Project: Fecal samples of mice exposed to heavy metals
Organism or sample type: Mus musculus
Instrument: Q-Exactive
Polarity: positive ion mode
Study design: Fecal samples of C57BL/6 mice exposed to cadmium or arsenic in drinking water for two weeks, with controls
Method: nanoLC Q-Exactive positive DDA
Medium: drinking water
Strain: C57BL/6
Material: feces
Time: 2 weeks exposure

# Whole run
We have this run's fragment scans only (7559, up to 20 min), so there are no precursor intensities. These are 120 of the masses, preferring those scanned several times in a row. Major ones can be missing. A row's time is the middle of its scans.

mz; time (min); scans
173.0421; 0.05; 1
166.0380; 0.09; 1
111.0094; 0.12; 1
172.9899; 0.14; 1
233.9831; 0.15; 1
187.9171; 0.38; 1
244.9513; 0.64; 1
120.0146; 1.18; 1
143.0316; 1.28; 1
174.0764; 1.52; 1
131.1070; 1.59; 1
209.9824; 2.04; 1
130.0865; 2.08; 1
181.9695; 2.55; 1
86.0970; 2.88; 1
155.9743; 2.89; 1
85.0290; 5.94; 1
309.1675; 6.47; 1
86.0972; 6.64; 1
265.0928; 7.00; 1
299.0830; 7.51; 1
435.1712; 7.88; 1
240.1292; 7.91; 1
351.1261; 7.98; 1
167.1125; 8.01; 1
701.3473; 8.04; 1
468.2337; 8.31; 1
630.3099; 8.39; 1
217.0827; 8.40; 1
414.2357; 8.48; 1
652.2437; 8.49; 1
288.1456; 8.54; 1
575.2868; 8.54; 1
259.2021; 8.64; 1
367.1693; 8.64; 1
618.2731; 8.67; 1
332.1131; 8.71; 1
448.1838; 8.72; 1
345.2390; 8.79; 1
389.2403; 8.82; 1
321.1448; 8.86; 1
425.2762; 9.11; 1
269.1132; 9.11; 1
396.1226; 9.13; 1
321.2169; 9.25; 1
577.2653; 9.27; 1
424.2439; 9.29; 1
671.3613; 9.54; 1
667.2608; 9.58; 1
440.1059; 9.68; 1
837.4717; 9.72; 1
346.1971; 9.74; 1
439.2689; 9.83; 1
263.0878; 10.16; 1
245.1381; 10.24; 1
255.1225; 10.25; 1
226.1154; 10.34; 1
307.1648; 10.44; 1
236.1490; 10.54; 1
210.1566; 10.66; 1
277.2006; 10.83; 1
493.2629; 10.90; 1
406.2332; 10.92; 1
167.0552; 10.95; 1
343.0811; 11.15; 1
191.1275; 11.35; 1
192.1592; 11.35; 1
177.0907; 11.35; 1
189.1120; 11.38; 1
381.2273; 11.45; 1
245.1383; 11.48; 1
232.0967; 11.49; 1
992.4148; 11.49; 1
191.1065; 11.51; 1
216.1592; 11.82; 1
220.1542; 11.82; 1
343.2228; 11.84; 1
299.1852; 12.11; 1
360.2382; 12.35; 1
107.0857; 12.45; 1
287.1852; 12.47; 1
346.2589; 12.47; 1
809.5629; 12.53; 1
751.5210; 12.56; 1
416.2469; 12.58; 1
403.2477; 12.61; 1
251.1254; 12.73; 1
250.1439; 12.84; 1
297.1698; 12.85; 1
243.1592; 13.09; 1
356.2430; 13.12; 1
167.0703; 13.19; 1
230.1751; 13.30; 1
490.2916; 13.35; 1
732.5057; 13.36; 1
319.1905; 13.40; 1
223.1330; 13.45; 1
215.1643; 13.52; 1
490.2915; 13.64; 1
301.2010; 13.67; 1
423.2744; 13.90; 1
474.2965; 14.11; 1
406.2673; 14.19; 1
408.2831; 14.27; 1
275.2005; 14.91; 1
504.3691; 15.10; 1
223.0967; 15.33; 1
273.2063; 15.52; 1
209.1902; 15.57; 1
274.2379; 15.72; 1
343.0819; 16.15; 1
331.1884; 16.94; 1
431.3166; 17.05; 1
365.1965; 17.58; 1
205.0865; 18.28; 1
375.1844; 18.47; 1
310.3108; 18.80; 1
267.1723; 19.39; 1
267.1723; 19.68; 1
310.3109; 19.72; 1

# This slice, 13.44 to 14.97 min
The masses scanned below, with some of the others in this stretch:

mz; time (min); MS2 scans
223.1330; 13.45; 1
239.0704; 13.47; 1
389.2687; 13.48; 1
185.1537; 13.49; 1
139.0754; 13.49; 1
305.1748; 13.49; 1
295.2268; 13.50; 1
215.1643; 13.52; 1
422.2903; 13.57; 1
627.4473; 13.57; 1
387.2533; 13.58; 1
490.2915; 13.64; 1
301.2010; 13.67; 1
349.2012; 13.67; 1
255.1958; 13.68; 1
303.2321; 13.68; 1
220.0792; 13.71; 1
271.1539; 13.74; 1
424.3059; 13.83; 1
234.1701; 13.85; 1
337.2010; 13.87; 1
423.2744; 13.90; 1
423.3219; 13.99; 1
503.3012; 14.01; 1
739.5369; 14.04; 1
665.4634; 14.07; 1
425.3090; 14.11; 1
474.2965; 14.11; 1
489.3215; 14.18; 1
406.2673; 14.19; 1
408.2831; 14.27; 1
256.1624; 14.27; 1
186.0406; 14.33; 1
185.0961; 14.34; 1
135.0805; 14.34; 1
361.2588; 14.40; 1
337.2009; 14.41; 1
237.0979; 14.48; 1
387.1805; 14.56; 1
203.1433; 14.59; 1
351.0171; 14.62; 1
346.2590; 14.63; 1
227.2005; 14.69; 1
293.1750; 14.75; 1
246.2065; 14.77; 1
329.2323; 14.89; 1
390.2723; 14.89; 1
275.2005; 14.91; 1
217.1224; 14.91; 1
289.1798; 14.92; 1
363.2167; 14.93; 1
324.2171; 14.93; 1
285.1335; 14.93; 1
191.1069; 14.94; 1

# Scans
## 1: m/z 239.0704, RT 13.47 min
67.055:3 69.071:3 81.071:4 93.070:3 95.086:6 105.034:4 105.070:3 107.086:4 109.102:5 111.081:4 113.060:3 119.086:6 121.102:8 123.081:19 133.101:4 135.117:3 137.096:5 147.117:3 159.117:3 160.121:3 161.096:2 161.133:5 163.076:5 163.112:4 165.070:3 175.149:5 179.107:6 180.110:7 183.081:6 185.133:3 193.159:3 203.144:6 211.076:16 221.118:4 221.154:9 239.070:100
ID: Ion formula probably C15H11O3+.

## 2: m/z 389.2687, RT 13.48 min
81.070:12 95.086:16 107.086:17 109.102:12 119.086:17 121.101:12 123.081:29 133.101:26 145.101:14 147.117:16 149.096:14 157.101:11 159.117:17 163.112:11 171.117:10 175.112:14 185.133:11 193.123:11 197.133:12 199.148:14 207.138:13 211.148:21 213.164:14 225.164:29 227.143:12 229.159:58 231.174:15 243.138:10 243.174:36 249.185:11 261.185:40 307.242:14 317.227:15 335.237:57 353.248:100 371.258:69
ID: Ion formula C24H37O4+; adduct and structure open. Confidence 1.00. Class: Steroids and steroid derivatives.
Chance of each structure: 3-Dehydrocholic acid, CC(CCC(=O)O)C1CCC2C3C(O)CC4CC(=O)CCC4(C)C3CC(O)C12C as [M+H-H2O]+: 20%; CC(CCC(=O)O)C1CCC2C3CCC4CC(O)CC(=O)C4(C)C3CC(O)C12C as [M+H-H2O]+: 8%; 12beta-Hydroxy-3-oxochol-4-en-24-oic Acid, CC(CCC(=O)O)C1CCC2C3CCC4=CC(=O)CCC4(C)C3CC(O)C12C as [M+H]+: 6%; something else: 66%
Peaks: 371.258 = C24H35O3+ (loss of H2O); 353.248 = C24H33O2+ (loss of 2 H2O); 335.237 = C24H31O+ (loss of 3 H2O); 317.227 = C24H29+; 307.242 = C23H31+; 261.185 = C17H25O2+; 249.185 = C16H25O2+; 243.174 = C17H23O+; 243.138 = C16H19O2+; 231.174 = C16H23O+; 229.159 = C16H21O+; 227.143 = C16H19O+; 225.164 = C17H21+; 213.164 = C16H21+; 211.148 = C16H19+; 207.138 = C13H19O2+; 199.148 = C15H19+; 197.133 = C15H17+; 193.123 = C12H17O2+; 185.133 = C14H17+; 175.112 = C12H15O+; 171.117 = C13H15+; 163.112 = C11H15O+; 159.117 = C12H15+; 157.101 = C12H13+; 149.096 = C10H13O+; 147.117 = C11H15+; 145.101 = C11H13+; 133.101 = C10H13+; 123.081 = C8H11O+; 121.101 = C9H13+; 119.086 = C9H11+; 109.102 = C8H13+; 107.086 = C8H11+; 95.086 = C7H11+; 81.070 = C6H9+

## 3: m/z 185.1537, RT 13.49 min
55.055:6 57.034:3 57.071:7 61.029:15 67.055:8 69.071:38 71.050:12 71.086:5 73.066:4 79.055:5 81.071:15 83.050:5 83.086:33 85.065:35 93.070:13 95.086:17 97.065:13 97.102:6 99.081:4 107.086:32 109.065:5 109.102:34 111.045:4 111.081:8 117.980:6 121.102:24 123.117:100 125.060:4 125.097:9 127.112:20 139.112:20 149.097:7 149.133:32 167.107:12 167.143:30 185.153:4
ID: Likely formula C11H20O2 ([M+H]+, ion C11H21O2+). Confidence 0.92.
Peaks: 185.153 = C11H21O2+ (precursor); 167.143 = C11H19O+ (loss of H2O); 149.133 = C11H17+ (loss of 2 H2O); 139.112 = C9H15O+ (loss of C2H6O); 127.112 = C8H15O+ (loss of C3H6O); 125.097 = C8H13O+ (loss of C3H8O); 123.117 = C9H15+ (loss of C2H6O2); 121.102 = C9H13+; 111.081 = C7H11O+ (loss of C4H10O); 109.102 = C8H13+ (loss of C3H8O2); 107.086 = C8H11+; 99.081 = C6H11O+ (loss of C5H10O); 97.102 = C7H13+ (loss of C4H8O2); 97.065 = C6H9O+ (loss of C5H12O); 95.086 = C7H11+ (loss of C4H10O2); 93.070 = C7H9+; 85.065 = C5H9O+; 83.086 = C6H11+; 83.050 = C5H7O+; 81.071 = C6H9+; 79.055 = C6H7+; 73.066 = C4H9O+; 71.086 = C5H11+; 71.050 = C4H7O+; 69.071 = C5H9+; 67.055 = C5H7+; 61.029 = C2H5O2+; 57.071 = C4H9+; 55.055 = C4H7+

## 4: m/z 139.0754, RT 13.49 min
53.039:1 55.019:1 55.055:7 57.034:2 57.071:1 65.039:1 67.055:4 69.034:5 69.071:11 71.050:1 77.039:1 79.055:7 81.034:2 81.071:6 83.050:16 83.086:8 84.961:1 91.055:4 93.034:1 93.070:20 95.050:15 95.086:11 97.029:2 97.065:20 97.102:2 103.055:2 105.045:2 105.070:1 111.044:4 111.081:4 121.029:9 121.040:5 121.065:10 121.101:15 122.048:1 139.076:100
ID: Ion formula C8H11O2+; adduct and structure open. Confidence 1.00.
Peaks: 139.076 = C8H11O2+ (precursor); 121.065 = C8H9O+ (loss of H2O); 111.081 = C7H11O+ (loss of CO); 111.044 = C6H7O2+ (loss of C2H4); 103.055 = C8H7+ (loss of 2 H2O); 97.065 = C6H9O+ (loss of C2H2O); 97.029 = C5H5O2+ (loss of C3H6); 95.086 = C7H11+ (loss of CO2); 95.050 = C6H7O+ (loss of C2H4O); 93.070 = C7H9+ (loss of CH2O2); 91.055 = C7H7+ (loss of CH4O2); 83.086 = C6H11+ (loss of C2O2); 83.050 = C5H7O+ (loss of C3H4O); 81.071 = C6H9+ (loss of C2H2O2); 81.034 = C5H5O+ (loss of C3H6O); 79.055 = C6H7+ (loss of C2H4O2); 77.039 = C6H5+ (loss of C2H6O2); 71.050 = C4H7O+ (loss of C4H4O); 69.071 = C5H9+ (loss of C3H2O2); 69.034 = C4H5O+ (loss of C4H6O); 67.055 = C5H7+ (loss of C3H4O2); 65.039 = C5H5+ (loss of C3H6O2); 57.071 = C4H9+ (loss of C4H2O2); 57.034 = C3H5O+ (loss of C5H6O); 55.055 = C4H7+ (loss of C4H4O2); 55.019 = C3H3O+ (loss of C5H8O)

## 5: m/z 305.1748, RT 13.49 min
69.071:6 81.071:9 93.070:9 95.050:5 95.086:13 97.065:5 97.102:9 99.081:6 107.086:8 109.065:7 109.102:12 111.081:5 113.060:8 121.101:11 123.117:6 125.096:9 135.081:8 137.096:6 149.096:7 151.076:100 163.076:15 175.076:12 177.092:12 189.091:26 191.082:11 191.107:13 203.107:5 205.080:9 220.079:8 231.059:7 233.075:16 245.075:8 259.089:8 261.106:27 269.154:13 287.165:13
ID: Likely formula C18H24O4 ([M+H]+, ion C18H25O4+). Confidence 0.91.
Chance of each structure for C18H24O4 [M+H]+: CC(=CCCC1(C)CCc2cc(O)c(C)c(C)c2O1)C(=O)O (in silico): 17%; CC1(CCC(=O)O)CCc2cc(O)c3c(c2O1)CCCCC3: 5%; something else: 78%
Peaks: 287.165 = C18H23O3+ (loss of H2O); 269.154 = C18H21O2+ (loss of 2 H2O); 203.107 = C13H15O2+; 191.107 = C12H15O2+; 189.091 = C12H13O2+; 177.092 = C11H13O2+; 175.076 = C11H11O2+; 163.076 = C10H11O2+; 151.076 = C9H11O2+; 149.096 = C10H13O+; 137.096 = C9H13O+; 135.081 = C9H11O+; 125.096 = C8H13O+; 123.117 = C9H15+; 121.101 = C9H13+; 113.060 = C6H9O2+; 111.081 = C7H11O+; 109.102 = C8H13+; 109.065 = C7H9O+; 107.086 = C8H11+; 99.081 = C6H11O+; 97.102 = C7H13+; 97.065 = C6H9O+; 95.086 = C7H11+; 95.050 = C6H7O+; 93.070 = C7H9+; 81.071 = C6H9+; 69.071 = C5H9+

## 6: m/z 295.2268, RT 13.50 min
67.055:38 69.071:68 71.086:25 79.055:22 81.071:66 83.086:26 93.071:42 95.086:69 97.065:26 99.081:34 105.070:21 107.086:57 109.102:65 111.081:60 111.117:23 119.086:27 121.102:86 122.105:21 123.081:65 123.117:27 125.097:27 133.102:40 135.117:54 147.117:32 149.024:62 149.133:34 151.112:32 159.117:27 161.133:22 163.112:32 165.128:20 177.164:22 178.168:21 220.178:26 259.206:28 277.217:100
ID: Ion formula C18H31O3+; adduct and structure open. Confidence 1.00.
Peaks: 277.217 = C18H29O2+ (loss of H2O); 259.206 = C18H27O+ (loss of 2 H2O); 177.164 = C13H21+; 165.128 = C11H17O+; 163.112 = C11H15O+; 161.133 = C12H17+; 159.117 = C12H15+; 151.112 = C10H15O+; 149.133 = C11H17+; 147.117 = C11H15+; 135.117 = C10H15+; 133.102 = C10H13+; 125.097 = C8H13O+; 123.117 = C9H15+; 123.081 = C8H11O+; 121.102 = C9H13+; 119.086 = C9H11+; 111.117 = C8H15+; 111.081 = C7H11O+; 109.102 = C8H13+; 107.086 = C8H11+; 105.070 = C8H9+; 99.081 = C6H11O+; 97.065 = C6H9O+; 95.086 = C7H11+; 93.071 = C7H9+; 83.086 = C6H11+; 81.071 = C6H9+; 79.055 = C6H7+; 71.086 = C5H11+; 69.071 = C5H9+; 67.055 = C5H7+

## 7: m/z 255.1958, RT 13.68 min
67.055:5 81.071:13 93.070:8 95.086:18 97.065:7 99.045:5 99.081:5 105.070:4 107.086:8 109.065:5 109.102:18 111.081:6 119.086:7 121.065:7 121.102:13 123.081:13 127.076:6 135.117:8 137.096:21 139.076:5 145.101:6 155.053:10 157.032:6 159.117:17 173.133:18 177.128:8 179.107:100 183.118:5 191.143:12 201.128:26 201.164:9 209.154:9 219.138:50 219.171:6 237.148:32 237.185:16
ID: Likely formula C15H26O3 ([M+H]+, ion C15H27O3+). Some main peaks are unassigned, so the spectrum may be mixed.

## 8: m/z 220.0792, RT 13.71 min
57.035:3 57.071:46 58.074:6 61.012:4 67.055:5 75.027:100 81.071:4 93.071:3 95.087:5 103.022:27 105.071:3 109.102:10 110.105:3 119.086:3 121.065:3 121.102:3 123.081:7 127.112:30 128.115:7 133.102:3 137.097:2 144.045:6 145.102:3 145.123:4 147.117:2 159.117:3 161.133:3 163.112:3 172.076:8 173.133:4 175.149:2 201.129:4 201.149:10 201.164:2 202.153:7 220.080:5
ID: Tentative formulas, best first: C12H14NOS+, score 0.86. Top candidate: [M+H]+ of C12H13NOS. Assuming C12H14NOS+: fragments: 172.076 C11H10NO+, 144.045 C9H6NO+, 123.081 C8H11O+, 103.022 C4H7OS+, 95.087 C7H11+, 75.027 C3H7S+, 67.055 C5H7+, 61.012 C2H5S+, 57.071 C4H9+. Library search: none.

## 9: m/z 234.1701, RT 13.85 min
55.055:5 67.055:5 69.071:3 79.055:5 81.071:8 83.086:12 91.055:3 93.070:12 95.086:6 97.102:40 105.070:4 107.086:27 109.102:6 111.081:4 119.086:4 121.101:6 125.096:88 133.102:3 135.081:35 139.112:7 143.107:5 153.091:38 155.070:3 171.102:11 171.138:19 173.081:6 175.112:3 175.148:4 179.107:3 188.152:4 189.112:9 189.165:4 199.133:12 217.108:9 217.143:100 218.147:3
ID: Tentatively azelaic acid monoethyl ester, CCOC(=O)CCCCCCCC(=O)O (C11H20O4, [M+NH4]+). Confidence 0.64.
Chance of each structure for C11H20O4 [M+NH4]+: azelaic acid monoethyl ester, CCOC(=O)CCCCCCCC(=O)O: 64%; something else: 36%
Peaks: 217.143 = C11H21O4+ (loss of NH3); 199.133 = C11H19O3+ (loss of H2O + NH3); 189.112 = C9H17O4+ (loss of C2H7N); 171.138 = C10H19O2+ (loss of CH5NO2); 171.102 = C9H15O3+; 153.091 = C9H13O2+; 143.107 = C8H15O2+ (loss of C3H9NO2); 139.112 = C9H15O+; 135.081 = C9H11O+; 125.096 = C8H13O+; 121.101 = C9H13+; 111.081 = C7H11O+; 109.102 = C8H13+; 107.086 = C8H11+; 97.102 = C7H13+; 95.086 = C7H11+; 93.070 = C7H9+; 83.086 = C6H11+; 81.071 = C6H9+; 79.055 = C6H7+; 67.055 = C5H7+; 55.055 = C4H7+

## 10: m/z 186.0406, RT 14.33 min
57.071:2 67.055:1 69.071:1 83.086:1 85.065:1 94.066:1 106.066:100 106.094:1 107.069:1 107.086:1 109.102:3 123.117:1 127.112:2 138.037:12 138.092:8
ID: Likely formula C8H11NS2 ([M+H]+, ion C8H12NS2+). Confidence 0.79.
Chance of each structure for C8H11NS2 [M+H]+: 4-[(methyldisulfanyl)methyl]aniline, CSSCc1ccc(N)cc1: 17%; 2-methyl-6-(methyldisulfanyl)aniline, CSSc1cccc(C)c1N: 6%; 3-methyl-4-(methyldisulfanyl)aniline, CSSc1ccc(N)cc1C: 4%; something else: 73%
Peaks: 138.037 = C7H8NS+ (loss of CH4S); 106.066 = C7H8N+ (loss of CH4S2)

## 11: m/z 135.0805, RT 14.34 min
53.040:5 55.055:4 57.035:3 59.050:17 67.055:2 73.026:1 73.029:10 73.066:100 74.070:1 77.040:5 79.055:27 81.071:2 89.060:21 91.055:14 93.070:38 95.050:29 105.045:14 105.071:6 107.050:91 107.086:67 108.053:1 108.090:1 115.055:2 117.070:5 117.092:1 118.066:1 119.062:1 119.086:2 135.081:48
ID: Ion formula C9H11O+; adduct and structure open. Confidence 1.00.
Peaks: 135.081 = C9H11O+ (precursor); 117.070 = C9H9+ (loss of H2O); 107.086 = C8H11+ (loss of CO); 107.050 = C7H7O+ (loss of C2H4); 105.071 = C8H9+ (loss of CH2O); 95.050 = C6H7O+ (loss of C3H4); 93.070 = C7H9+ (loss of C2H2O); 91.055 = C7H7+ (loss of C2H4O); 79.055 = C6H7+ (loss of C3H4O); 77.040 = C6H5+ (loss of C3H6O); 59.050 = C3H7O+ (loss of C6H4); 55.055 = C4H7+ (loss of C5H4O); 53.040 = C4H5+ (loss of C5H6O)

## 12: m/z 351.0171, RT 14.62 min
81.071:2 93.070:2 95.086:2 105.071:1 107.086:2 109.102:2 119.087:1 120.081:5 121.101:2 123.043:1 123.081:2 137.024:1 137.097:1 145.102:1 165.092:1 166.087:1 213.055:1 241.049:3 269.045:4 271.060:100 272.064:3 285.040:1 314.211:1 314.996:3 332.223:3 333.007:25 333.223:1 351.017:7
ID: Likely formula C15H10O8S ([M+H]+, ion C15H11O8S+). Confidence 0.71.
Peaks: 351.017 = C15H11O8S+ (precursor); 333.007 = C15H9O7S+ (loss of H2O); 271.060 = C15H11O5+ (loss of SO3)

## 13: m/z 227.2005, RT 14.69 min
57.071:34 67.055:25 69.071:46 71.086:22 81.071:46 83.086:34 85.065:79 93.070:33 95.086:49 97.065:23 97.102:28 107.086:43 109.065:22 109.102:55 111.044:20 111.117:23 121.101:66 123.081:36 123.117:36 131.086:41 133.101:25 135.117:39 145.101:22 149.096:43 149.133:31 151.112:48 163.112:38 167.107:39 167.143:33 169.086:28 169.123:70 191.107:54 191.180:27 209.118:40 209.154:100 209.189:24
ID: Ion formula C14H27O2+; adduct and structure open. Confidence 1.00.
Peaks: 191.180 = C14H23+ (loss of 2 H2O); 169.123 = C10H17O2+ (loss of C4H10); 167.143 = C11H19O+ (loss of C3H8O); 149.133 = C11H17+; 123.117 = C9H15+; 123.081 = C8H11O+; 121.101 = C9H13+; 111.117 = C8H15+; 109.102 = C8H13+; 109.065 = C7H9O+; 107.086 = C8H11+; 97.102 = C7H13+; 97.065 = C6H9O+; 95.086 = C7H11+; 93.070 = C7H9+; 85.065 = C5H9O+; 83.086 = C6H11+; 81.071 = C6H9+; 71.086 = C5H11+; 69.071 = C5H9+; 67.055 = C5H7+; 57.071 = C4H9+

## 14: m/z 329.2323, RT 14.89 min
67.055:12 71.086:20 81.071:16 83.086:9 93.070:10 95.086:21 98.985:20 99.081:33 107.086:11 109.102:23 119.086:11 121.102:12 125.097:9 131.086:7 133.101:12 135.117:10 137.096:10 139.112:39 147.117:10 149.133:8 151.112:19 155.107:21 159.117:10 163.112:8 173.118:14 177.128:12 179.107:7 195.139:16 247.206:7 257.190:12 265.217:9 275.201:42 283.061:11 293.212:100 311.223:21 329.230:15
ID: Ion formula C18H33O5+; adduct and structure open. Confidence 1.00. Class: Fatty Acyls.
Peaks: 329.230 = C18H33O5+ (precursor); 311.223 = C18H31O4+ (loss of H2O); 293.212 = C18H29O3+ (loss of 2 H2O); 275.201 = C18H27O2+ (loss of 3 H2O); 265.217 = C17H29O2+ (loss of CH2O2 + H2O); 257.190 = C18H25O+; 247.206 = C17H27O+; 195.139 = C12H19O2+; 179.107 = C11H15O2+; 177.128 = C12H17O+; 173.118 = C9H17O3+; 163.112 = C11H15O+; 159.117 = C12H15+; 155.107 = C9H15O2+; 151.112 = C10H15O+; 149.133 = C11H17+; 147.117 = C11H15+; 139.112 = C9H15O+; 137.096 = C9H13O+; 135.117 = C10H15+; 133.101 = C10H13+; 131.086 = C10H11+; 125.097 = C8H13O+; 121.102 = C9H13+; 119.086 = C9H11+; 109.102 = C8H13+; 107.086 = C8H11+; 99.081 = C6H11O+; 95.086 = C7H11+; 93.070 = C7H9+; 83.086 = C6H11+; 81.071 = C6H9+; 71.086 = C5H11+; 67.055 = C5H7+

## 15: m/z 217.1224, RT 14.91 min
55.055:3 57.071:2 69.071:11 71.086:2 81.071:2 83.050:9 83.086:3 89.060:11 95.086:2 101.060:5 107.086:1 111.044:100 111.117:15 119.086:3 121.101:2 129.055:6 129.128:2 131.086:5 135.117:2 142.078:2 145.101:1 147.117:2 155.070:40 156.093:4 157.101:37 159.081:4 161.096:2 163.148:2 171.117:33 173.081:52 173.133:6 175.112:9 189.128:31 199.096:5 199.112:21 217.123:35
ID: Ion formula C14H17O2+; adduct and structure open. Confidence 0.97.
Peaks: 217.123 = C14H17O2+ (precursor); 199.112 = C14H15O+ (loss of H2O); 189.128 = C13H17O+ (loss of CO); 175.112 = C12H15O+ (loss of C2H2O); 173.133 = C13H17+ (loss of CO2); 171.117 = C13H15+ (loss of CH2O2); 157.101 = C12H13+ (loss of C2H4O2); 131.086 = C10H11+ (loss of C4H6O2); 111.044 = C6H7O2+; 101.060 = C5H9O2+; 83.050 = C5H7O+; 69.071 = C5H9+

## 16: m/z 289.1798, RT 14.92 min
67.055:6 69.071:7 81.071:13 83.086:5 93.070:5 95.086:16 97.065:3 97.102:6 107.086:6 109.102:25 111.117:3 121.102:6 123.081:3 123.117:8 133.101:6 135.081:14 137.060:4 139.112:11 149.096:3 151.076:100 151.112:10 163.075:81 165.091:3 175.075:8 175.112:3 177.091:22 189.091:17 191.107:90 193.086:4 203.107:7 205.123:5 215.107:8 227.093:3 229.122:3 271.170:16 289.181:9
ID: Ion formula C18H25O3+; adduct and structure open. Confidence 0.99.
Peaks: 289.181 = C18H25O3+ (precursor); 271.170 = C18H23O2+ (loss of H2O); 215.107 = C14H15O2+ (loss of C4H10O); 205.123 = C13H17O2+ (loss of C5H8O); 203.107 = C13H15O2+ (loss of C5H10O); 193.086 = C11H13O3+ (loss of C7H12); 191.107 = C12H15O2+ (loss of C6H10O); 189.091 = C12H13O2+; 177.091 = C11H13O2+; 175.075 = C11H11O2+; 163.075 = C10H11O2+; 151.112 = C10H15O+; 151.076 = C9H11O2+; 139.112 = C9H15O+; 135.081 = C9H11O+; 133.101 = C10H13+; 123.117 = C9H15+; 121.102 = C9H13+; 109.102 = C8H13+; 107.086 = C8H11+; 97.102 = C7H13+; 95.086 = C7H11+; 93.070 = C7H9+; 83.086 = C6H11+; 81.071 = C6H9+; 69.071 = C5H9+; 67.055 = C5H7+

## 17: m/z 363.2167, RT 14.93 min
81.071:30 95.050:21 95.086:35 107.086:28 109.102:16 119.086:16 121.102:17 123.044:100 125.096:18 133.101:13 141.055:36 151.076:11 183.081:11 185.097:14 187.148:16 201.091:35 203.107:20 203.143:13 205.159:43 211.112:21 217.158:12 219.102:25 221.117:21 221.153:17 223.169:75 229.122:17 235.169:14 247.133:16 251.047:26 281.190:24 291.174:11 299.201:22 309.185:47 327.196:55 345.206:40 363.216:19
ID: Likely formula C21H30O5 ([M+H]+, ion C21H31O5+). Confidence 0.96. Class: Prenol lipids.
Chance of each structure for C21H30O5 [M+H]+: Tricycloalternarene K, CC(CCCC(C)C1=CCC2(C)OC3=C(CC12)C(=O)CCC3O)C(=O)O: 8%; CC(CCCC(C)C1=CCC2(C)OC3=C(CC12)C(=O)C(O)CC3)C(=O)O: 4%; CC(C=O)=CCCC(C)C1=CCC(C)(O)C1CC1=C(O)CCC(O)C1=O: 3%; something else: 85%
Peaks: 363.216 = C21H31O5+ (precursor); 345.206 = C21H29O4+ (loss of H2O); 327.196 = C21H27O3+ (loss of 2 H2O); 309.185 = C21H25O2+ (loss of 3 H2O); 299.201 = C20H27O2+ (loss of CH2O2 + H2O); 291.174 = C21H23O+; 281.190 = C20H25O+; 247.133 = C15H19O3+; 235.169 = C15H23O2+; 229.122 = C15H17O2+; 223.169 = C14H23O2+; 221.117 = C13H17O3+; 219.102 = C13H15O3+; 205.159 = C14H21O+; 203.143 = C14H19O+; 203.107 = C13H15O2+; 201.091 = C13H13O2+; 187.148 = C14H19+; 185.097 = C13H13O+; 183.081 = C13H11O+; 151.076 = C9H11O2+; 141.055 = C7H9O3+; 133.101 = C10H13+; 125.096 = C8H13O+; 123.044 = C7H7O2+; 121.102 = C9H13+; 119.086 = C9H11+; 109.102 = C8H13+; 107.086 = C8H11+; 95.086 = C7H11+; 95.050 = C6H7O+; 81.071 = C6H9+

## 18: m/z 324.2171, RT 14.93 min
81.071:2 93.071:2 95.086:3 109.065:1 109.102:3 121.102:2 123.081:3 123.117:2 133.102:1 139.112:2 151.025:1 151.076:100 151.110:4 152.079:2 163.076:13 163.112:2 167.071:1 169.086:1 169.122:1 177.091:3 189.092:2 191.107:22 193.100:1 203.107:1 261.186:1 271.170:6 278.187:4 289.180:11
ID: Likely formula C18H26O4 ([M+NH4]+, ion C18H30NO4+). Confidence 0.99.
Chance of each structure for C18H26O4 [M+NH4]+: 5'-Carboxy-gamma-chromanol, Cc1c(O)cc2c(c1C)OC(C)(CCCC(C)C(=O)O)CC2: 49%; something else: 51%
Peaks: 289.180 = C18H25O3+ (loss of H2O + NH3); 271.170 = C18H23O2+ (loss of 2 H2O + NH3); 191.107 = C12H15O2+; 163.076 = C10H11O2+; 151.076 = C9H11O2+

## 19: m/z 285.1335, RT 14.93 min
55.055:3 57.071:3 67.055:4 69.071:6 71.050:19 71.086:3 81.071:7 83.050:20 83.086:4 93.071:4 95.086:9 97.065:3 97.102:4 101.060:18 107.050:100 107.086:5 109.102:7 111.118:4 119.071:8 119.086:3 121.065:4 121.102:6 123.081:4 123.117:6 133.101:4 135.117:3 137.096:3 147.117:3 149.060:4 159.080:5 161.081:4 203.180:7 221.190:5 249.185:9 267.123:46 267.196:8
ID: Ion formula C14H21O6+; adduct and structure open. Confidence 1.00. Class: Fatty Acyls.
Peaks: 267.123 = C14H19O5+ (loss of H2O); 159.080 = C11H11O+; 133.101 = C10H13+; 123.117 = C9H15+; 123.081 = C8H11O+; 121.102 = C9H13+; 121.065 = C8H9O+; 119.071 = C5H11O3+; 111.118 = C8H15+; 109.102 = C8H13+; 107.086 = C8H11+; 107.050 = C7H7O+; 101.060 = C5H9O2+; 97.102 = C7H13+; 95.086 = C7H11+; 93.071 = C7H9+; 83.086 = C6H11+; 83.050 = C5H7O+; 81.071 = C6H9+; 71.050 = C4H7O+; 69.071 = C5H9+; 67.055 = C5H7+

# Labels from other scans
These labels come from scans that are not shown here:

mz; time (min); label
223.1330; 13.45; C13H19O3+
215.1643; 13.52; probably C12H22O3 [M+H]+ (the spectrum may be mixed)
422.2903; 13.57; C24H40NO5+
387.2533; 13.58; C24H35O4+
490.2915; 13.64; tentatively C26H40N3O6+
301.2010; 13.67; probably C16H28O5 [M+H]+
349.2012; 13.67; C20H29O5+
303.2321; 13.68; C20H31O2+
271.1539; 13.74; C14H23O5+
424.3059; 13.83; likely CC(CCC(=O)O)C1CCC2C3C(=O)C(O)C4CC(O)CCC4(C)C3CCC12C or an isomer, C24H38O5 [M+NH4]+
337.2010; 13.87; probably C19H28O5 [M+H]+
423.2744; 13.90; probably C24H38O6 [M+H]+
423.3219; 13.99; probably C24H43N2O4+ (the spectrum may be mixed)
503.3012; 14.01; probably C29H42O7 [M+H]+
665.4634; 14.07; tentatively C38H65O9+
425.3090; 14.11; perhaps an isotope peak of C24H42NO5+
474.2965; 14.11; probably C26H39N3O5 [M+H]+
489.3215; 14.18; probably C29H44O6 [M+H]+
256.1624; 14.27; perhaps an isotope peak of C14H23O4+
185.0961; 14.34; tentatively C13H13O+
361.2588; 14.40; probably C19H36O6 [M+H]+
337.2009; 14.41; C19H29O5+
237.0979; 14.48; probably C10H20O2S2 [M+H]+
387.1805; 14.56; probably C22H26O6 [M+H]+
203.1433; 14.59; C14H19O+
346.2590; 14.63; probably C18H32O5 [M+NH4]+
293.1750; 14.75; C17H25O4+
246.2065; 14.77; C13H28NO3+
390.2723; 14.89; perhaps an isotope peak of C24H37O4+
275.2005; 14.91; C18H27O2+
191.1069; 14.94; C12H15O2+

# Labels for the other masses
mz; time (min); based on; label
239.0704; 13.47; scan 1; tentatively C15H11O3+
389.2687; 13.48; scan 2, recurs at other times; C24H37O4+ (perhaps background, or a peak's tail)
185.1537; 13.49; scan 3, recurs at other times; probably C11H20O2 [M+H]+ (perhaps background, or a peak's tail)
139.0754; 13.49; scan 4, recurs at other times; C8H11O2+ (perhaps background, or a peak's tail)
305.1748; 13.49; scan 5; probably C18H24O4 [M+H]+
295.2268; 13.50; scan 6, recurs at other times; C18H31O3+ (perhaps background, or a peak's tail)
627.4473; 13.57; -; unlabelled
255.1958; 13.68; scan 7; probably C15H26O3 [M+H]+ (the spectrum may be mixed)
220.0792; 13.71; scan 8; unlabelled
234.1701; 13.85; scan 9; tentatively azelaic acid monoethyl ester, C11H20O4 [M+NH4]+
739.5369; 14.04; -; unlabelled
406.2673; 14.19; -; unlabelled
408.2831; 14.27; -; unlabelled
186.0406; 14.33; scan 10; probably C8H11NS2 [M+H]+
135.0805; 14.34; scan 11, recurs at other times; C9H11O+ (perhaps background, or a peak's tail)
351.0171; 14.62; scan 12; probably C15H10O8S [M+H]+
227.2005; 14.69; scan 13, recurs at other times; C14H27O2+ (perhaps background, or a peak's tail)
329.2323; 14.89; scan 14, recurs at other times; C18H33O5+ (perhaps background, or a peak's tail)
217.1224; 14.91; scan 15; C14H17O2+
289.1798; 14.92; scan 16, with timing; probably [M+H-H2O]+ of the molecule that gives 324.2171 (C18H26O4)
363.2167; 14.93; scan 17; probably C21H30O5 [M+H]+
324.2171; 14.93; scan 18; probably C18H26O4 [M+NH4]+
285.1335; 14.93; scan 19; C14H21O6+

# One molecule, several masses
- At 14.93 min, 2 masses probably come from one molecule, C18H26O4: 324.2171 [M+NH4]+ and 289.1798 [M+H-H2O]+.